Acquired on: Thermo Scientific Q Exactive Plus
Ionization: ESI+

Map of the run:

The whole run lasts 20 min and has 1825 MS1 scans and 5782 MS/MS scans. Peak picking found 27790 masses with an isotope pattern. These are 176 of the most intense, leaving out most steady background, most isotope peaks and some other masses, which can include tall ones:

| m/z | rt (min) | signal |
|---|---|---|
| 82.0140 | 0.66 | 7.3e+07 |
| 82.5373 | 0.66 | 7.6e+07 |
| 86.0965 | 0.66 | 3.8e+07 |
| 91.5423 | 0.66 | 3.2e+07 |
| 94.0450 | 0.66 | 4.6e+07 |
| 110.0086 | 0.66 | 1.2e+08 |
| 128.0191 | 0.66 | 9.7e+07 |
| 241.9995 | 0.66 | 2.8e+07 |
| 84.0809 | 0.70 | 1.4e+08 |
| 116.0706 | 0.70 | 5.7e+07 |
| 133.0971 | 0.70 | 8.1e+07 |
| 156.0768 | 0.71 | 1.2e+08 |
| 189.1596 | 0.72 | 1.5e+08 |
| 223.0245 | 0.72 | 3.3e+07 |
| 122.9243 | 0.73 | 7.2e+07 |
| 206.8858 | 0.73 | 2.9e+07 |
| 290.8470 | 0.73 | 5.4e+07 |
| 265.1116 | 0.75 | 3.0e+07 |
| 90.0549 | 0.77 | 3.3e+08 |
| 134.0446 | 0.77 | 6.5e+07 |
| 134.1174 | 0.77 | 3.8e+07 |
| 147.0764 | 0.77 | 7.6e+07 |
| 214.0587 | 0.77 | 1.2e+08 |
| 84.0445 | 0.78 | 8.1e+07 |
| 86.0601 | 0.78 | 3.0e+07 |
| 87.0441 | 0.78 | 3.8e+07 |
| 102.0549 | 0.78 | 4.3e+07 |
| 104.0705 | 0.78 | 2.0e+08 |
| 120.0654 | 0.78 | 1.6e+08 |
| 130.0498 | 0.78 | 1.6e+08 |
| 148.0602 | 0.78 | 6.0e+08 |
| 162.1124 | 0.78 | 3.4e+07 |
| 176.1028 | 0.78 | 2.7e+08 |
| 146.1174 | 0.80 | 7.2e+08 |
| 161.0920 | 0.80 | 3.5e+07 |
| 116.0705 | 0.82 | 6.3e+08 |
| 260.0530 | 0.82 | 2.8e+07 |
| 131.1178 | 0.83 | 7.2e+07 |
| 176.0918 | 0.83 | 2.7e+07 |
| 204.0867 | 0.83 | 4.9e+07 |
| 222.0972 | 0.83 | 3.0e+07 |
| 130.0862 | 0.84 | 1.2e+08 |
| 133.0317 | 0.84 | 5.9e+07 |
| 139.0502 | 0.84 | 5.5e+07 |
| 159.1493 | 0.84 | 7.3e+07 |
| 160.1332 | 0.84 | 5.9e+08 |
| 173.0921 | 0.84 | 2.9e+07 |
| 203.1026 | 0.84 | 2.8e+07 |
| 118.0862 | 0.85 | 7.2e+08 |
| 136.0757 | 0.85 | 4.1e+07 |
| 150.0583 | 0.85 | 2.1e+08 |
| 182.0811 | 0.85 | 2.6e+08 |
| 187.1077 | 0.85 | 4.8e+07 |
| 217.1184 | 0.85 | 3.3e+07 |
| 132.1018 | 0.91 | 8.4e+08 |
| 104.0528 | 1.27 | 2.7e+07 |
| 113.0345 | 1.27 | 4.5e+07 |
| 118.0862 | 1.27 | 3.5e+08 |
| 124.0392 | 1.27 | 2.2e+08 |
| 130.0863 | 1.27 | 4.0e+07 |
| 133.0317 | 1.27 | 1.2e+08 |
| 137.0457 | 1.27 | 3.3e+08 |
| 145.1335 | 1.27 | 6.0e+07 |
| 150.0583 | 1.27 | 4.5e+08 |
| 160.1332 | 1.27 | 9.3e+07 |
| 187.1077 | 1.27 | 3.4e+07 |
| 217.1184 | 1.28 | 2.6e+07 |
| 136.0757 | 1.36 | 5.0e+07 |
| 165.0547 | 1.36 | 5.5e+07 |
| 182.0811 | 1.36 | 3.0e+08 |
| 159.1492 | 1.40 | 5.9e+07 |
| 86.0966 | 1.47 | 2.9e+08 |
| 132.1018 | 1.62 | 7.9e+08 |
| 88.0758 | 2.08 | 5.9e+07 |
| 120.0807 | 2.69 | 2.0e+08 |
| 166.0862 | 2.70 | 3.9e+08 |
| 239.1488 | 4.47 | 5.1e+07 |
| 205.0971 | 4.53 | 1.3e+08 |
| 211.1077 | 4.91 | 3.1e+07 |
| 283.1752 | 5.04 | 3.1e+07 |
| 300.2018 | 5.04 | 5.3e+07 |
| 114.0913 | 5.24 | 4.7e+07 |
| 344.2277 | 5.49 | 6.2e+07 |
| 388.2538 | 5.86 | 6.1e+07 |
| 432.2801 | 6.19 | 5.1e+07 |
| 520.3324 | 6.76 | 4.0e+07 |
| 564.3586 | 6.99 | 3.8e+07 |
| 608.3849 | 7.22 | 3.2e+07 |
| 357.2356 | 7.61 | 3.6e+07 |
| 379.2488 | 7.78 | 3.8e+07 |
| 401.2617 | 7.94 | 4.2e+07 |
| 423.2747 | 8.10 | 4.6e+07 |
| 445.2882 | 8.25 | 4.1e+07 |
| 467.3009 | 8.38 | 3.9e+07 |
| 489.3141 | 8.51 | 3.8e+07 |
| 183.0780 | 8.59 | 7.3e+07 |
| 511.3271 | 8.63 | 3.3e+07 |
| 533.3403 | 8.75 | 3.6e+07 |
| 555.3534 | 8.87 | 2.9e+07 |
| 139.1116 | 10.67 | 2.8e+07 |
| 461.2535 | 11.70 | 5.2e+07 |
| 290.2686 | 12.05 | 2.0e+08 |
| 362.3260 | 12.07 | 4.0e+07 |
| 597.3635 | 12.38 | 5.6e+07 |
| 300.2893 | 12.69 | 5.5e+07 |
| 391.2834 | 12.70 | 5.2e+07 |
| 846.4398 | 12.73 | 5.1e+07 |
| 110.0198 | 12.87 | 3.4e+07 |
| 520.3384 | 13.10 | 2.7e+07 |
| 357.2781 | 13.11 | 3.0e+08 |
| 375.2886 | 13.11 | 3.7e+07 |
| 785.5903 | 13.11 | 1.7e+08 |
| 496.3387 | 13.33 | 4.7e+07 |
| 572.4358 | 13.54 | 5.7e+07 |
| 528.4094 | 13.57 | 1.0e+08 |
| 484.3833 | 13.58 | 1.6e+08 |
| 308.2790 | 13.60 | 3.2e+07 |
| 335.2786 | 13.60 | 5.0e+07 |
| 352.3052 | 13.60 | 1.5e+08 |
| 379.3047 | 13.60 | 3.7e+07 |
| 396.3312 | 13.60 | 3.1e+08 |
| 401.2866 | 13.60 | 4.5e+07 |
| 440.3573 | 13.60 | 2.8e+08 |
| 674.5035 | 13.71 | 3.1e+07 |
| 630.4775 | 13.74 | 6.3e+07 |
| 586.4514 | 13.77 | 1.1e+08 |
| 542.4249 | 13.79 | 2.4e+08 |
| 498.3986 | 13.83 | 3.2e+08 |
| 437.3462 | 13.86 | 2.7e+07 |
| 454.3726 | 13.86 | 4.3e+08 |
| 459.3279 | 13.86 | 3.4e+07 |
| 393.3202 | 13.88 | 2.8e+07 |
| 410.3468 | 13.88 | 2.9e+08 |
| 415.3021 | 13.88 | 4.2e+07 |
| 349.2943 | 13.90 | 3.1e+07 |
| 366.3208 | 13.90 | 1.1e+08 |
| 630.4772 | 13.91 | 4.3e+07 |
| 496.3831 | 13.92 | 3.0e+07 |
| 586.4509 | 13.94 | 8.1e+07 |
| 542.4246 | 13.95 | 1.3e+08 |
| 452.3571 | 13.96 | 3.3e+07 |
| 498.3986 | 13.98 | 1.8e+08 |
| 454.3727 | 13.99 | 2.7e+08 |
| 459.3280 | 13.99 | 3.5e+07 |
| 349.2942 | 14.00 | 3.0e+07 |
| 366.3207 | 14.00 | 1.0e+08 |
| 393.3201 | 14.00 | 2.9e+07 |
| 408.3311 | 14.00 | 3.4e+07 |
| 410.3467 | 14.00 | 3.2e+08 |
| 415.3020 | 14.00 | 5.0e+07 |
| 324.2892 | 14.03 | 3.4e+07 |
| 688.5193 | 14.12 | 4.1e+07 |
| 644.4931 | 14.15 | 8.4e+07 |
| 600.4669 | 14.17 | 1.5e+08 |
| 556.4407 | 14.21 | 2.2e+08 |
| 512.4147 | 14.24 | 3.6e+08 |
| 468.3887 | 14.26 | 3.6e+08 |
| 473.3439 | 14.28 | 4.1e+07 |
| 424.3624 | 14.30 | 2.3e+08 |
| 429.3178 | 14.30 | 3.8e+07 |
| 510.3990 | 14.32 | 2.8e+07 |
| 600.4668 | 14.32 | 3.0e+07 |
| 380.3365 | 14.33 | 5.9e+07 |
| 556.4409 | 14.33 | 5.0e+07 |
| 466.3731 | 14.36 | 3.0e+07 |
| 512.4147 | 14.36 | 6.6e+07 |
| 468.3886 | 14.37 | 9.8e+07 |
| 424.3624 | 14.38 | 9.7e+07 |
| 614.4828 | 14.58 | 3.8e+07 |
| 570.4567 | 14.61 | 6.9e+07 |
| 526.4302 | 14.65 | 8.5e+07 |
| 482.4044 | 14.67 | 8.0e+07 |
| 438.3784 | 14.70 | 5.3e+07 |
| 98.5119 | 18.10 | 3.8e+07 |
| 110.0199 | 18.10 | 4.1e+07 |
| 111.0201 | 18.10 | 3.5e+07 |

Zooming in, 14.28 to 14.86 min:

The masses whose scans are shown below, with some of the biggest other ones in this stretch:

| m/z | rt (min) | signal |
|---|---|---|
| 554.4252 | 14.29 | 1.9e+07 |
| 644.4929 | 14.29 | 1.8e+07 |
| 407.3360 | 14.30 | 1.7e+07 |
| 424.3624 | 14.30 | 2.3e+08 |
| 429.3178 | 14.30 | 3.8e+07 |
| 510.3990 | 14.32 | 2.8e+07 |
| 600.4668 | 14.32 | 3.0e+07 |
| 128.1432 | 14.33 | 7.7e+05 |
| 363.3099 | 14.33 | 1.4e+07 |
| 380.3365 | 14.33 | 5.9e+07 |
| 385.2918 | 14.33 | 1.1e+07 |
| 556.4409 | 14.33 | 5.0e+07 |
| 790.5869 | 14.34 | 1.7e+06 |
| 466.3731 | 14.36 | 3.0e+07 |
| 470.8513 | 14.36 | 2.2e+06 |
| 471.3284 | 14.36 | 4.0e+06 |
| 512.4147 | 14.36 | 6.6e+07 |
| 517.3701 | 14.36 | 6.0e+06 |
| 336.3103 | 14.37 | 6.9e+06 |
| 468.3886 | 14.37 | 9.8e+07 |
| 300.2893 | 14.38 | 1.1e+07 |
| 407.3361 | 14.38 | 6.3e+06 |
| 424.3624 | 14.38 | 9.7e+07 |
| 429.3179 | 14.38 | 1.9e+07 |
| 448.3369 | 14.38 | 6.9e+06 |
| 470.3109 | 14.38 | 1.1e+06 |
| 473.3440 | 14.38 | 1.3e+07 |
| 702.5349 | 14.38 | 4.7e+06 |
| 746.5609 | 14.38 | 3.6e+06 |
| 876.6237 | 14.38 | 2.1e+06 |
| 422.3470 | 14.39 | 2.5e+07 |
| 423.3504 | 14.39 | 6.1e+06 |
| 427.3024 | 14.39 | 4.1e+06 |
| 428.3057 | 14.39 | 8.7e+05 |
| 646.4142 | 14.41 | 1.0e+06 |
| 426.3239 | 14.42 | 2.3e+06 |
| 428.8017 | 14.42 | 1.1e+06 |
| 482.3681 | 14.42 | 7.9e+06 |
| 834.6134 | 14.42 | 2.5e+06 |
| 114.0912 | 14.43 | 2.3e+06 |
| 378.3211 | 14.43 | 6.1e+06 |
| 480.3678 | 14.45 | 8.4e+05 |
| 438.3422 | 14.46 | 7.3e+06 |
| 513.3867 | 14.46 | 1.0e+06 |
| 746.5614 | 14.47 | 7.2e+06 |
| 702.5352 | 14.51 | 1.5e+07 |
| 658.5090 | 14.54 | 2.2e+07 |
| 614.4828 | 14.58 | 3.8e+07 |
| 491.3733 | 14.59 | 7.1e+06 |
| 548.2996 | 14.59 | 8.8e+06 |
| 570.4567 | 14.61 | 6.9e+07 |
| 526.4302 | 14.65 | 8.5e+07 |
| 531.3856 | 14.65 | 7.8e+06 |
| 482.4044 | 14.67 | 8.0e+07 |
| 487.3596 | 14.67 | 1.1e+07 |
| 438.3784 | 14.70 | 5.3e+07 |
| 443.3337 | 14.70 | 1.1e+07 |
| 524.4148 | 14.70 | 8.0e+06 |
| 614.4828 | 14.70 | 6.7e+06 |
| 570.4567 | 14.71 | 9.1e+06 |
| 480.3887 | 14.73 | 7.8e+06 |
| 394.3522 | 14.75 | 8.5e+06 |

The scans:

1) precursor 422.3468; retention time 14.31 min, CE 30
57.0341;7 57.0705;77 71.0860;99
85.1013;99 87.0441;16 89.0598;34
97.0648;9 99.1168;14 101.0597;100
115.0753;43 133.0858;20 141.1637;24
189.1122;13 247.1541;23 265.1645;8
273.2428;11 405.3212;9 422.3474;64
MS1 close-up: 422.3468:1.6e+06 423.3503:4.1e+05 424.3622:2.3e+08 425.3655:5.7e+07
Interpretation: Best ion formula, uncertain: C22H48NO6+.

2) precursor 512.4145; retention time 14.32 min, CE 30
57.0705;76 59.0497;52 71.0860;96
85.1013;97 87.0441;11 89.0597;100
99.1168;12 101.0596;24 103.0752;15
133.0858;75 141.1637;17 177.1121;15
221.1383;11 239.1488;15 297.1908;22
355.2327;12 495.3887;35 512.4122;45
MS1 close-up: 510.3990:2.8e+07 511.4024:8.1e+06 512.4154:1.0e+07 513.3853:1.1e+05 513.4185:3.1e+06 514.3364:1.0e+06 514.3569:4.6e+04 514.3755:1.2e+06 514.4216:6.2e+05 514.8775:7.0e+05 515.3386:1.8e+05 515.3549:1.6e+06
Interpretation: Losses from the precursor: NH3 to 495.3887. [M+NH4]+ of C26H54O8; a weak lead is Dodecylheptaglycol, CCCCCCCCCCCCOCCOCCOCCOCCOCCOCCOCCO or something close to it.

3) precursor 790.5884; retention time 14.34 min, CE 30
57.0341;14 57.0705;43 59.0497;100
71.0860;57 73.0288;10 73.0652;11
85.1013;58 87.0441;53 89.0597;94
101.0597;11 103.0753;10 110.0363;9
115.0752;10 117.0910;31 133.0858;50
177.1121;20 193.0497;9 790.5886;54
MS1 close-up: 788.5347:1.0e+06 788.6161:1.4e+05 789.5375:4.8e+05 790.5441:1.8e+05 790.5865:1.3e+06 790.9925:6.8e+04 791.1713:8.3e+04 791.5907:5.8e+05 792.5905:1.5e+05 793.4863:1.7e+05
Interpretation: Ion C39H84NO14+, likely [M+NH4]+ of C39H80O14; structure open.
Structure candidates for C39H80O14 [M+NH4]+, most likely first: CCCCCCCCCCOCC(C)OCC(C)OCC(C)OCCOCCOCCOCCOCCOCCOCCOCCOCCOCCO (in silico): 0.15; CCCCCCCCCCCCCOCCOCCOCCOCCOCCOCCOCCOCCOCCOCCOCCOCCOCCO: 0.03; something else: 0.82

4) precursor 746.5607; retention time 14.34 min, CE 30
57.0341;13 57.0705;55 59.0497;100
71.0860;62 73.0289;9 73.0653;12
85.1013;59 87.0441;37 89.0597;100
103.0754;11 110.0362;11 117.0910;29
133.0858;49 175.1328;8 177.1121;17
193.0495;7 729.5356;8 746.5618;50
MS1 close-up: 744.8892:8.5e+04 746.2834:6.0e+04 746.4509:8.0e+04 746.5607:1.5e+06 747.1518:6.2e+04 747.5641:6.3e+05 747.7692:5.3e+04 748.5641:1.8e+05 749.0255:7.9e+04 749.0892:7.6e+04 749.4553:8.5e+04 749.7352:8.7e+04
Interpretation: Ion C37H80NO13+, likely [M+NH4]+ of C37H76O13; structure open.
Structure candidates for C37H76O13 [M+NH4]+, most likely first: CCCCCCCCCCOCC(C)OCC(C)OCC(C)OCCOCCOCCOCCOCCOCCOCCOCCOCCO (in silico): 0.18; something else: 0.82

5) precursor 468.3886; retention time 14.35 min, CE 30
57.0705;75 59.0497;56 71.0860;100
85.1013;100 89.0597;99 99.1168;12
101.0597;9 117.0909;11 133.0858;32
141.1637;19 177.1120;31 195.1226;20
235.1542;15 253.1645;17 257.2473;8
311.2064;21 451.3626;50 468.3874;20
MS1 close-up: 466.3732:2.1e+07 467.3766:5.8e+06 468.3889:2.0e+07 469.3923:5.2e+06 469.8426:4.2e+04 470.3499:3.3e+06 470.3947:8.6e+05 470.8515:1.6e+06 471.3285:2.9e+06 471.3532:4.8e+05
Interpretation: Losses from the precursor: NH3 to 451.3626. [M+NH4]+ of C24H50O7; a weak lead is Hexaethylene glycol monododecyl ether, CCCCCCCCCCCCOCCOCCOCCOCCOCCOCCO or something close to it.

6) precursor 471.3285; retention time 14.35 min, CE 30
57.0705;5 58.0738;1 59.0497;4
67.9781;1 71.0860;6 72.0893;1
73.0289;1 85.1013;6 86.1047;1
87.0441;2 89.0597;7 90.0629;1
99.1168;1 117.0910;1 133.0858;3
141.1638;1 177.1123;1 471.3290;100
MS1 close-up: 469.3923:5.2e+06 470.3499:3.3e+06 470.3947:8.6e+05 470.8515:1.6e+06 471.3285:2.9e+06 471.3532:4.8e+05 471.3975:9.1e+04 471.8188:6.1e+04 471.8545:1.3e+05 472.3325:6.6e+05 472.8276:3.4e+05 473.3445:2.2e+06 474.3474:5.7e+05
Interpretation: Low-mass fragments fit 89.0597 C4H9O2+, 85.1013 C6H13+, 71.0860 C5H11+, 59.0497 C3H7O+, 57.0705 C4H9+. Candidate ion formulas, none certain: C24H48NaO7+, score 0.22.

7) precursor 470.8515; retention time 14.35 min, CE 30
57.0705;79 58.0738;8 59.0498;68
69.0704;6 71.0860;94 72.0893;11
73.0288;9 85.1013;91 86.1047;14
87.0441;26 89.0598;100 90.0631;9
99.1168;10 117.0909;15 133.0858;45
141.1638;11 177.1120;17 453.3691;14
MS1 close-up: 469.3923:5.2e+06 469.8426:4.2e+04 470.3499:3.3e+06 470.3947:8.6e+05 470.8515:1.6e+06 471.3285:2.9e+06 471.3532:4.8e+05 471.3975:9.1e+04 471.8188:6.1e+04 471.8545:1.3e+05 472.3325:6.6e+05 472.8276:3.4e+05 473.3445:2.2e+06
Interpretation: Low-mass fragments fit 89.0598 C4H9O2+, 85.1013 C6H13+, 71.0860 C5H11+, 59.0498 C3H7O+, 57.0705 C4H9+. The spectrum may be mixed.

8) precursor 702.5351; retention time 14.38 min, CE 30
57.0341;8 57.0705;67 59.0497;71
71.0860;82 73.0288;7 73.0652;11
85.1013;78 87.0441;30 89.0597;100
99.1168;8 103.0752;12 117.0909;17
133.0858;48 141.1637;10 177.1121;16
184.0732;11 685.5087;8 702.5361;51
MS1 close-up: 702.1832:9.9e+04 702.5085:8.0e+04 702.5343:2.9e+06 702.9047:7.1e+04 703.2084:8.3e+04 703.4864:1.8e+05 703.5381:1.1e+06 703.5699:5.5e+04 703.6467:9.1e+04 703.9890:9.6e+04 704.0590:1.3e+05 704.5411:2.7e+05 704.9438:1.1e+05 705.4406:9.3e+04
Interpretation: Ion C35H76NO12+, likely [M+NH4]+ of C35H72O12; structure open. Likely class: Organooxygen compounds.
Structure candidates for C35H72O12 [M+NH4]+, most likely first: CCCCCCCCCCOCC(C)OCC(C)OCC(C)OCCOCCOCCOCCOCCOCCOCCOCCO (in silico): 0.15; CCCCCCCCCCCCCOCCOCCOCCOCCOCCOCCOCCOCCOCCOCCOCCO: 0.04; something else: 0.81

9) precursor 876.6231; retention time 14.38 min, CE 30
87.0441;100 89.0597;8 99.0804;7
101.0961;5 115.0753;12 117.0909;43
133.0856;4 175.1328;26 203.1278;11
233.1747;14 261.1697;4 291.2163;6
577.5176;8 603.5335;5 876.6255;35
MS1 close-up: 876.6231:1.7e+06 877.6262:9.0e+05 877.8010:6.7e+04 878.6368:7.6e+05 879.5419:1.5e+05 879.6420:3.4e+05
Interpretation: Low-mass fragments fit 117.0909 C6H13O2+, 115.0753 C6H11O2+, 99.0804 C6H11O+, 89.0597 C4H9O2+, 87.0441 C4H7O2+.

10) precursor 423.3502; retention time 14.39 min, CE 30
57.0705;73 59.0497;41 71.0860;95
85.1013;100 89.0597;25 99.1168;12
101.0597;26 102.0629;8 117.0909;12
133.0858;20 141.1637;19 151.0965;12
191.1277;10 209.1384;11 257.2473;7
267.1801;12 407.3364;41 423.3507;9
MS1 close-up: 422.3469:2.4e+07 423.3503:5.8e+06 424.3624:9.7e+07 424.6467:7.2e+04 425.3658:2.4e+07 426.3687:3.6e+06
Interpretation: Low-mass fragments fit 101.0597 C5H9O2+, 85.1013 C6H13+, 71.0860 C5H11+, 59.0497 C3H7O+, 57.0705 C4H9+.

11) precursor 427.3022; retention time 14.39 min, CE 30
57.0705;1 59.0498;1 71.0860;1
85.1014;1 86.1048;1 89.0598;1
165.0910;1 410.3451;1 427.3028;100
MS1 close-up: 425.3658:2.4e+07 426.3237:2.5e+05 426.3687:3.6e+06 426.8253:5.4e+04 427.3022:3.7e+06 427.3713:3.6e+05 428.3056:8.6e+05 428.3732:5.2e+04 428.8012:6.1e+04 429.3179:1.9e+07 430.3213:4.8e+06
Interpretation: Best ion formula, uncertain: C22H44NaO6+.

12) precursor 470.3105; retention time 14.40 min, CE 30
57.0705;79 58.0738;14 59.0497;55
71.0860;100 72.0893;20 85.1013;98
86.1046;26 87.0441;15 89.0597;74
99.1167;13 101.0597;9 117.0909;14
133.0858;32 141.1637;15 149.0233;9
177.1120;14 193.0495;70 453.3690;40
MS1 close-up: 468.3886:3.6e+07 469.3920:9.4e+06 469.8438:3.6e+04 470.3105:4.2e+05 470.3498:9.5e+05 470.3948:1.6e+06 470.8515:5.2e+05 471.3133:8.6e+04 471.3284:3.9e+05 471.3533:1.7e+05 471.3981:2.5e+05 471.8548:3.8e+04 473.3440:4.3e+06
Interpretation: Low-mass fragments fit 89.0597 C4H9O2+, 85.1013 C6H13+, 71.0860 C5H11+, 59.0497 C3H7O+, 57.0705 C4H9+. Candidate ion formulas, none certain: C25H44NO7+, score 0.64. The spectrum may be mixed.

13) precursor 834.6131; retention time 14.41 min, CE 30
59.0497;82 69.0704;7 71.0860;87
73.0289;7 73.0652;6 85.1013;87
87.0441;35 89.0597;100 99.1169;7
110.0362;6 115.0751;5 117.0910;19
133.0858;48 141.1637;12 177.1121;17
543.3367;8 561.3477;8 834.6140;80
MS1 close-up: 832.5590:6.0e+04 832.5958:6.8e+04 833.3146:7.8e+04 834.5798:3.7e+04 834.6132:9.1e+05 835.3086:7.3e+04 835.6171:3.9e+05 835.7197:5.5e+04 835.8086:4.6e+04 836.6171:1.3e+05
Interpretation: [M+NH4]+ of C41H84O15; a weak lead is CCCCCCCCCCCCCOCCOCCOCCOCCOCCOCCOCCOCCOCCOCCOCCOCCOCCOCCO or something close to it.
Structure candidates for C41H84O15 [M+NH4]+, most likely first: CCCCCCCCCCCCCOCCOCCOCCOCCOCCOCCOCCOCCOCCOCCOCCOCCOCCOCCO: 0.15; CCCCCCCCCCOCC(C)OCC(C)OCC(C)OCCOCCOCCOCCOCCOCCOCCOCCOCCOCCOCCO (in silico): 0.10; something else: 0.75

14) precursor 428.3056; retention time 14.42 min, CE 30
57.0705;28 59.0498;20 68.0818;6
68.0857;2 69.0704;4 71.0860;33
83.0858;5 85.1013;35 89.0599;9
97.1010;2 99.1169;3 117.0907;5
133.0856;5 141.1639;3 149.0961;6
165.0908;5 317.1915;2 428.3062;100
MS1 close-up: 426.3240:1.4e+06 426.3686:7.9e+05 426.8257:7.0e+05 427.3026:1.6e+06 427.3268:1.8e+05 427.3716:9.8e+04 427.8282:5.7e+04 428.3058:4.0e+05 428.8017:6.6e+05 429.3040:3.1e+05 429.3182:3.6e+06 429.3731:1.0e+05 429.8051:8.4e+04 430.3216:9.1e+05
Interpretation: Low-mass fragments fit 89.0599 C4H9O2+, 85.1013 C6H13+, 71.0860 C5H11+, 59.0498 C3H7O+, 57.0705 C4H9+. The spectrum may be mixed.

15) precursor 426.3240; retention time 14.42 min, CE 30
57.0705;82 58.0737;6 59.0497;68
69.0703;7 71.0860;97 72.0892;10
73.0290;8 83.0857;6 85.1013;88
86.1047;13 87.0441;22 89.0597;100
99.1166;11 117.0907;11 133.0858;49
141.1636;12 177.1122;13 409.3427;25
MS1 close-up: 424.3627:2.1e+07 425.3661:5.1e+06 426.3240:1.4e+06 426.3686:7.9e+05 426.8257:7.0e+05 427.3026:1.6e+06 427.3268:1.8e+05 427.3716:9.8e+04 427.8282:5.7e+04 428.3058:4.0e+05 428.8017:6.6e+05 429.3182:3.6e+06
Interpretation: Low-mass fragments fit 89.0597 C4H9O2+, 85.1013 C6H13+, 71.0860 C5H11+, 59.0497 C3H7O+, 57.0705 C4H9+. The spectrum may be mixed.

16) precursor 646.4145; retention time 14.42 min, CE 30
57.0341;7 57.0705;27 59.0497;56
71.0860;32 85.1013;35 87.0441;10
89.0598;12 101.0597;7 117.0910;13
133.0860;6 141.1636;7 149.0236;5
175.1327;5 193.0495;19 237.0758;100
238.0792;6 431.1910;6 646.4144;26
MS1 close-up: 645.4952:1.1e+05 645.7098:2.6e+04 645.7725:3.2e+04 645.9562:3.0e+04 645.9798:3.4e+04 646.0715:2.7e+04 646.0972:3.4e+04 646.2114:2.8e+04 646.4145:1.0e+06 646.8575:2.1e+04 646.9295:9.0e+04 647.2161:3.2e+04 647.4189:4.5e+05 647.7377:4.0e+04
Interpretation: Low-mass fragments fit 117.0910 C6H13O2+, 85.1013 C6H13+, 71.0860 C5H11+, 59.0497 C3H7O+, 57.0705 C4H9+.

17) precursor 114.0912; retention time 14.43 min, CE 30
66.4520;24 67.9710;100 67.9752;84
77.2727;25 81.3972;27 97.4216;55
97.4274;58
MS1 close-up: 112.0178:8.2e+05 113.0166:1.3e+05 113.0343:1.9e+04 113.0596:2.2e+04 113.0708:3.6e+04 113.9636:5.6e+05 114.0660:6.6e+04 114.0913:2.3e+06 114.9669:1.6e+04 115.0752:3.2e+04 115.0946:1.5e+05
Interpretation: Best ion formula, uncertain: C6H12NO+. Some main peaks are unassigned, so the spectrum may be mixed.

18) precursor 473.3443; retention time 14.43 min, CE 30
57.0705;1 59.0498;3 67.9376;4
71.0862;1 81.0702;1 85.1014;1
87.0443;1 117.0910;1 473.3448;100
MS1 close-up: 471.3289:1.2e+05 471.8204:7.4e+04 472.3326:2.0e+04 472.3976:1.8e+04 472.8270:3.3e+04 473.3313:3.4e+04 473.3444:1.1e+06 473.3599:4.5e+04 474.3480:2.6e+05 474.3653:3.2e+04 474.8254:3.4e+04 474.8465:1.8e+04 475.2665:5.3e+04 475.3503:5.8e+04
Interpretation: Appears at about the same time as scan 5, and together they fit one molecule, C24H50O7, as [M+NH4]+ there and [M+Na]+ here. So this ion is probably C24H50NaO7+.

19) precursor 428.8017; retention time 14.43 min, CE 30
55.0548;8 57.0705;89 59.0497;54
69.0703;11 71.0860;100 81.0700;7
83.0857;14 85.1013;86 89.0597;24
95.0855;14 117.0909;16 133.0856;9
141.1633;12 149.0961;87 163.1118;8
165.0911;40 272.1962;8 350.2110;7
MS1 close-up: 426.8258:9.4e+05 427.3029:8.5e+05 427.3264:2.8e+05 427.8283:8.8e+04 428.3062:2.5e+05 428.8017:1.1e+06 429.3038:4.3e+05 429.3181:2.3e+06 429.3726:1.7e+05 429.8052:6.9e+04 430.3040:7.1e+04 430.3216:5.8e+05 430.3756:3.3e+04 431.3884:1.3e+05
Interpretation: Low-mass fragments fit 149.0961 C10H13O+, 85.1013 C6H13+, 71.0860 C5H11+, 59.0497 C3H7O+, 57.0705 C4H9+. The spectrum may be mixed.

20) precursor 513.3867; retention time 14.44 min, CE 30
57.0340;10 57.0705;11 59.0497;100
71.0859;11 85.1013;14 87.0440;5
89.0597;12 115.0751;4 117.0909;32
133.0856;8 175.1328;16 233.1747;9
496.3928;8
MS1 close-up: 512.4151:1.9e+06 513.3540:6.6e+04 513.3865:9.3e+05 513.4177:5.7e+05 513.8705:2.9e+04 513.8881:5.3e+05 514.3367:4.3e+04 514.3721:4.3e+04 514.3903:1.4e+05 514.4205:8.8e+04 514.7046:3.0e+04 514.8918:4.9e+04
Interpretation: Low-mass fragments fit 117.0909 C6H13O2+, 89.0597 C4H9O2+, 85.1013 C6H13+, 71.0859 C5H11+, 59.0497 C3H7O+. The spectrum may be mixed.

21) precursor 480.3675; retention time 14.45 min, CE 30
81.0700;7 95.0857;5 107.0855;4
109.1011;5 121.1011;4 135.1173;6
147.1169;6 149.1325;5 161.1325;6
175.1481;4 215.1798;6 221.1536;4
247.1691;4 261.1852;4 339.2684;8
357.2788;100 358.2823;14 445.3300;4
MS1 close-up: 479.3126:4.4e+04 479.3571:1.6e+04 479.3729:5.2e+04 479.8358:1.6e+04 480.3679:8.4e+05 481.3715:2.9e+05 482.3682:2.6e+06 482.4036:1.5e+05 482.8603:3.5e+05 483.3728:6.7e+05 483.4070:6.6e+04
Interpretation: Best ion formula, uncertain: C28H50NO5+. Some main peaks are unassigned, so the spectrum may be mixed.

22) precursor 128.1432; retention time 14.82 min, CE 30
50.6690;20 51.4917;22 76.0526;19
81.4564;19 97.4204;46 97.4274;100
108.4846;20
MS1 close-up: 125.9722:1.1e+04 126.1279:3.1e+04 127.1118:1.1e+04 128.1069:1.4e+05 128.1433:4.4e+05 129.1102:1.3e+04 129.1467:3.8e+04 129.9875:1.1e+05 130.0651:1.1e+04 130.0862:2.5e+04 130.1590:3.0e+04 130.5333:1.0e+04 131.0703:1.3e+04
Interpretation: The ion is C8H18N+. This scan alone may not settle the call. Some main peaks are unassigned, so the spectrum may be mixed.

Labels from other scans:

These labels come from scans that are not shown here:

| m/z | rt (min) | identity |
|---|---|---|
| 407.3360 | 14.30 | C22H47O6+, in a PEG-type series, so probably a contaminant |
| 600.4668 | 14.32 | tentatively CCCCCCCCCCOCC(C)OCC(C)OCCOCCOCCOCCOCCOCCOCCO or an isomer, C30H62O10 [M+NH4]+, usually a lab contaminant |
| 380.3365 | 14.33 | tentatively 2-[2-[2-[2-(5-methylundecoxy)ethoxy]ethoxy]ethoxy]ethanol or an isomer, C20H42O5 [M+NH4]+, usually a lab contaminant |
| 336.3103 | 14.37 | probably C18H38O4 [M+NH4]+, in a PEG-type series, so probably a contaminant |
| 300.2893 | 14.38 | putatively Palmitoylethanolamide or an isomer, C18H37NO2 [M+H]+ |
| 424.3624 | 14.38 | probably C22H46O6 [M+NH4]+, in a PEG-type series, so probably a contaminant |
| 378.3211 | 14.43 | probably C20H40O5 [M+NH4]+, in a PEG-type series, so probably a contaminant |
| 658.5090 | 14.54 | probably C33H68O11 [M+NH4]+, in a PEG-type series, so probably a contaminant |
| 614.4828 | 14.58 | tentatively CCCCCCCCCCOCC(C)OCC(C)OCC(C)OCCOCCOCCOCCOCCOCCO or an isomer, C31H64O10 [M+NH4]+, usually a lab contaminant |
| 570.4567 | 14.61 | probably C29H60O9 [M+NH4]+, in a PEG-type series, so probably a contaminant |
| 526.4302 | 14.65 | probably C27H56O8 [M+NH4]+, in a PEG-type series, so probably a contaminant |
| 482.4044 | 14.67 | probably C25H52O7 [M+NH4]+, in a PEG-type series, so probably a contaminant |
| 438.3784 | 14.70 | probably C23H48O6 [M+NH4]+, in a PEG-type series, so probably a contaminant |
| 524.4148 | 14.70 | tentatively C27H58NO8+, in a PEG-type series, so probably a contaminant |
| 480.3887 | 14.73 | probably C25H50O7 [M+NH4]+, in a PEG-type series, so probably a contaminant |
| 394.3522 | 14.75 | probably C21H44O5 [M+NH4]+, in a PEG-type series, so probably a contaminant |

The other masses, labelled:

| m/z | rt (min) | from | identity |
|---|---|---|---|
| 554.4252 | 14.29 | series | likely a PEG-type polymer or detergent, one of a series 44.026 Da apart in neutral mass |
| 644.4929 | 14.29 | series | likely a PEG-type polymer or detergent, one of a series 44.026 Da apart in neutral mass |
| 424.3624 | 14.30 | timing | probably [M+NH4]+ of the molecule that gives 407.3360 (C22H46O6), in a PEG-type series, so probably a contaminant |
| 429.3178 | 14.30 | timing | probably [M+Na]+ of the molecule that gives 407.3360 (C22H46O6), in a PEG-type series, so probably a contaminant |
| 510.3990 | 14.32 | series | likely a PEG-type polymer or detergent, one of a series 44.026 Da apart in neutral mass |
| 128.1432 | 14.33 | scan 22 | probably C8H18N+ (the spectrum may be mixed) |
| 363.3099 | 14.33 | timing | probably [M+H]+ of the molecule that gives 380.3365 (C20H42O5), usually a lab contaminant |
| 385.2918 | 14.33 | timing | probably [M+Na]+ of the molecule that gives 380.3365 (C20H42O5), usually a lab contaminant |
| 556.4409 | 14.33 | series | likely a PEG-type polymer or detergent, one of a series 44.026 Da apart in neutral mass |
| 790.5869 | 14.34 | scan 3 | probably C39H80O14 [M+NH4]+ |
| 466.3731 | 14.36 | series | likely a PEG-type polymer or detergent, one of a series 44.026 Da apart in neutral mass |
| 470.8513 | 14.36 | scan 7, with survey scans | probably an isotope peak of 470.3498 |
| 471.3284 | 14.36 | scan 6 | unlabelled |
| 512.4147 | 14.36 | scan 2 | tentatively Dodecylheptaglycol or an isomer, C26H54O8 [M+NH4]+, usually a lab contaminant |
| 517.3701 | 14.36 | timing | probably [M+Na]+ of the molecule that gives 512.4147 (tentatively Dodecylheptaglycol or an isomer), usually a lab contaminant |
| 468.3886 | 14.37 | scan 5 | tentatively Hexaethylene glycol monododecyl ether or an isomer, C24H50O7 [M+NH4]+, usually a lab contaminant |
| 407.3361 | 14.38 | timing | probably [M+H]+ of the molecule that gives 424.3624 (C22H46O6), in a PEG-type series, so probably a contaminant |
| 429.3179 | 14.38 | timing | probably [M+Na]+ of the molecule that gives 424.3624 (C22H46O6), in a PEG-type series, so probably a contaminant |
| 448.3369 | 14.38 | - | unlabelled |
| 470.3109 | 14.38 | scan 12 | unlabelled |
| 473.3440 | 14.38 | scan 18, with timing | probably [M+Na]+ of the molecule that gives 468.3886 (tentatively Hexaethylene glycol monododecyl ether or an isomer), usually a lab contaminant |
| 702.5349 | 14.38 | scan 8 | probably C35H72O12 [M+NH4]+, in a PEG-type series, so probably a contaminant |
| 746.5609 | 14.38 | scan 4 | probably C37H76O13 [M+NH4]+ |
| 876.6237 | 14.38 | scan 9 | unlabelled |
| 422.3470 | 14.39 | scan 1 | tentatively C22H48NO6+, in a PEG-type series, so probably a contaminant |
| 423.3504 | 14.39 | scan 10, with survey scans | probably an isotope peak of 422.3470 |
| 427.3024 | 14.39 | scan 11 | tentatively C22H44NaO6+ |
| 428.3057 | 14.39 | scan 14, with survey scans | probably an isotope peak of 427.3024 |
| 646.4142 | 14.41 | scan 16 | unlabelled |
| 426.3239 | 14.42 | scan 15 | unlabelled |
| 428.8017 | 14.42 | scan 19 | unlabelled |
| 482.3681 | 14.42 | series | likely a PEG-type polymer or detergent, one of a series 44.026 Da apart in neutral mass |
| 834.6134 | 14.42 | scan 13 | tentatively CCCCCCCCCCCCCOCCOCCOCCOCCOCCOCCOCCOCCOCCOCCOCCOCCOCCOCCO or an isomer, C41H84O15 [M+NH4]+, usually a lab contaminant |
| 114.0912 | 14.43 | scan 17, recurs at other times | tentatively C6H12NO+ (the spectrum may be mixed) (perhaps background, or a peak's tail) |
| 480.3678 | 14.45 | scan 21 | tentatively C28H50NO5+ (the spectrum may be mixed) |
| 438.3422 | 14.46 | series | likely a PEG-type polymer or detergent, one of a series 44.026 Da apart in neutral mass |
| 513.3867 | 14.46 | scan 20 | unlabelled |
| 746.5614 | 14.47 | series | likely a PEG-type polymer or detergent, one of a series 44.026 Da apart in neutral mass |
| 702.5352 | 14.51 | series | likely a PEG-type polymer or detergent, one of a series 44.026 Da apart in neutral mass |
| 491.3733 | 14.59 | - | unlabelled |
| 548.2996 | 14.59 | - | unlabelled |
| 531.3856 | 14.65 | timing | probably [M+Na]+ of the molecule that gives 526.4302 (C27H56O8), in a PEG-type series, so probably a contaminant |
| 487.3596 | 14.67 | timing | probably [M+Na]+ of the molecule that gives 482.4044 (C25H52O7), in a PEG-type series, so probably a contaminant |
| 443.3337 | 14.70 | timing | probably [M+Na]+ of the molecule that gives 438.3784 (C23H48O6), in a PEG-type series, so probably a contaminant |
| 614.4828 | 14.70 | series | likely a PEG-type polymer or detergent, one of a series 44.026 Da apart in neutral mass |
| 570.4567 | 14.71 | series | likely a PEG-type polymer or detergent, one of a series 44.026 Da apart in neutral mass |

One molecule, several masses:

- At 14.30 min, 3 masses probably come from one molecule, C22H46O6, in a PEG-type series, so probably a contaminant: 407.3360 [M+H]+, 429.3178 [M+Na]+ and 424.3624 [M+NH4]+.
- At 14.33 min, 3 masses probably come from one molecule, tentatively 2-[2-[2-[2-(5-methylundecoxy)ethoxy]ethoxy]ethoxy]ethanol or an isomer (C20H42O5), usually a lab contaminant: 380.3365 [M+NH4]+, 363.3099 [M+H]+ and 385.2918 [M+Na]+.
- At 14.36 min, 2 masses probably come from one molecule, tentatively Dodecylheptaglycol or an isomer (C26H54O8), usually a lab contaminant: 512.4147 [M+NH4]+ and 517.3701 [M+Na]+.
- At 14.37 min, 2 masses probably come from one molecule, tentatively Hexaethylene glycol monododecyl ether or an isomer (C24H50O7), usually a lab contaminant: 468.3886 [M+NH4]+ and 473.3440 [M+Na]+.
- At 14.38 min, 3 masses probably come from one molecule, C22H46O6, in a PEG-type series, so probably a contaminant: 424.3624 [M+NH4]+, 407.3361 [M+H]+ and 429.3179 [M+Na]+.
- At 14.65 min, 2 masses probably come from one molecule, C27H56O8, in a PEG-type series, so probably a contaminant: 526.4302 [M+NH4]+ and 531.3856 [M+Na]+.
- At 14.67 min, 2 masses probably come from one molecule, C25H52O7, in a PEG-type series, so probably a contaminant: 482.4044 [M+NH4]+ and 487.3596 [M+Na]+.
- At 14.70 min, 2 masses probably come from one molecule, C23H48O6, in a PEG-type series, so probably a contaminant: 438.3784 [M+NH4]+ and 443.3337 [M+Na]+.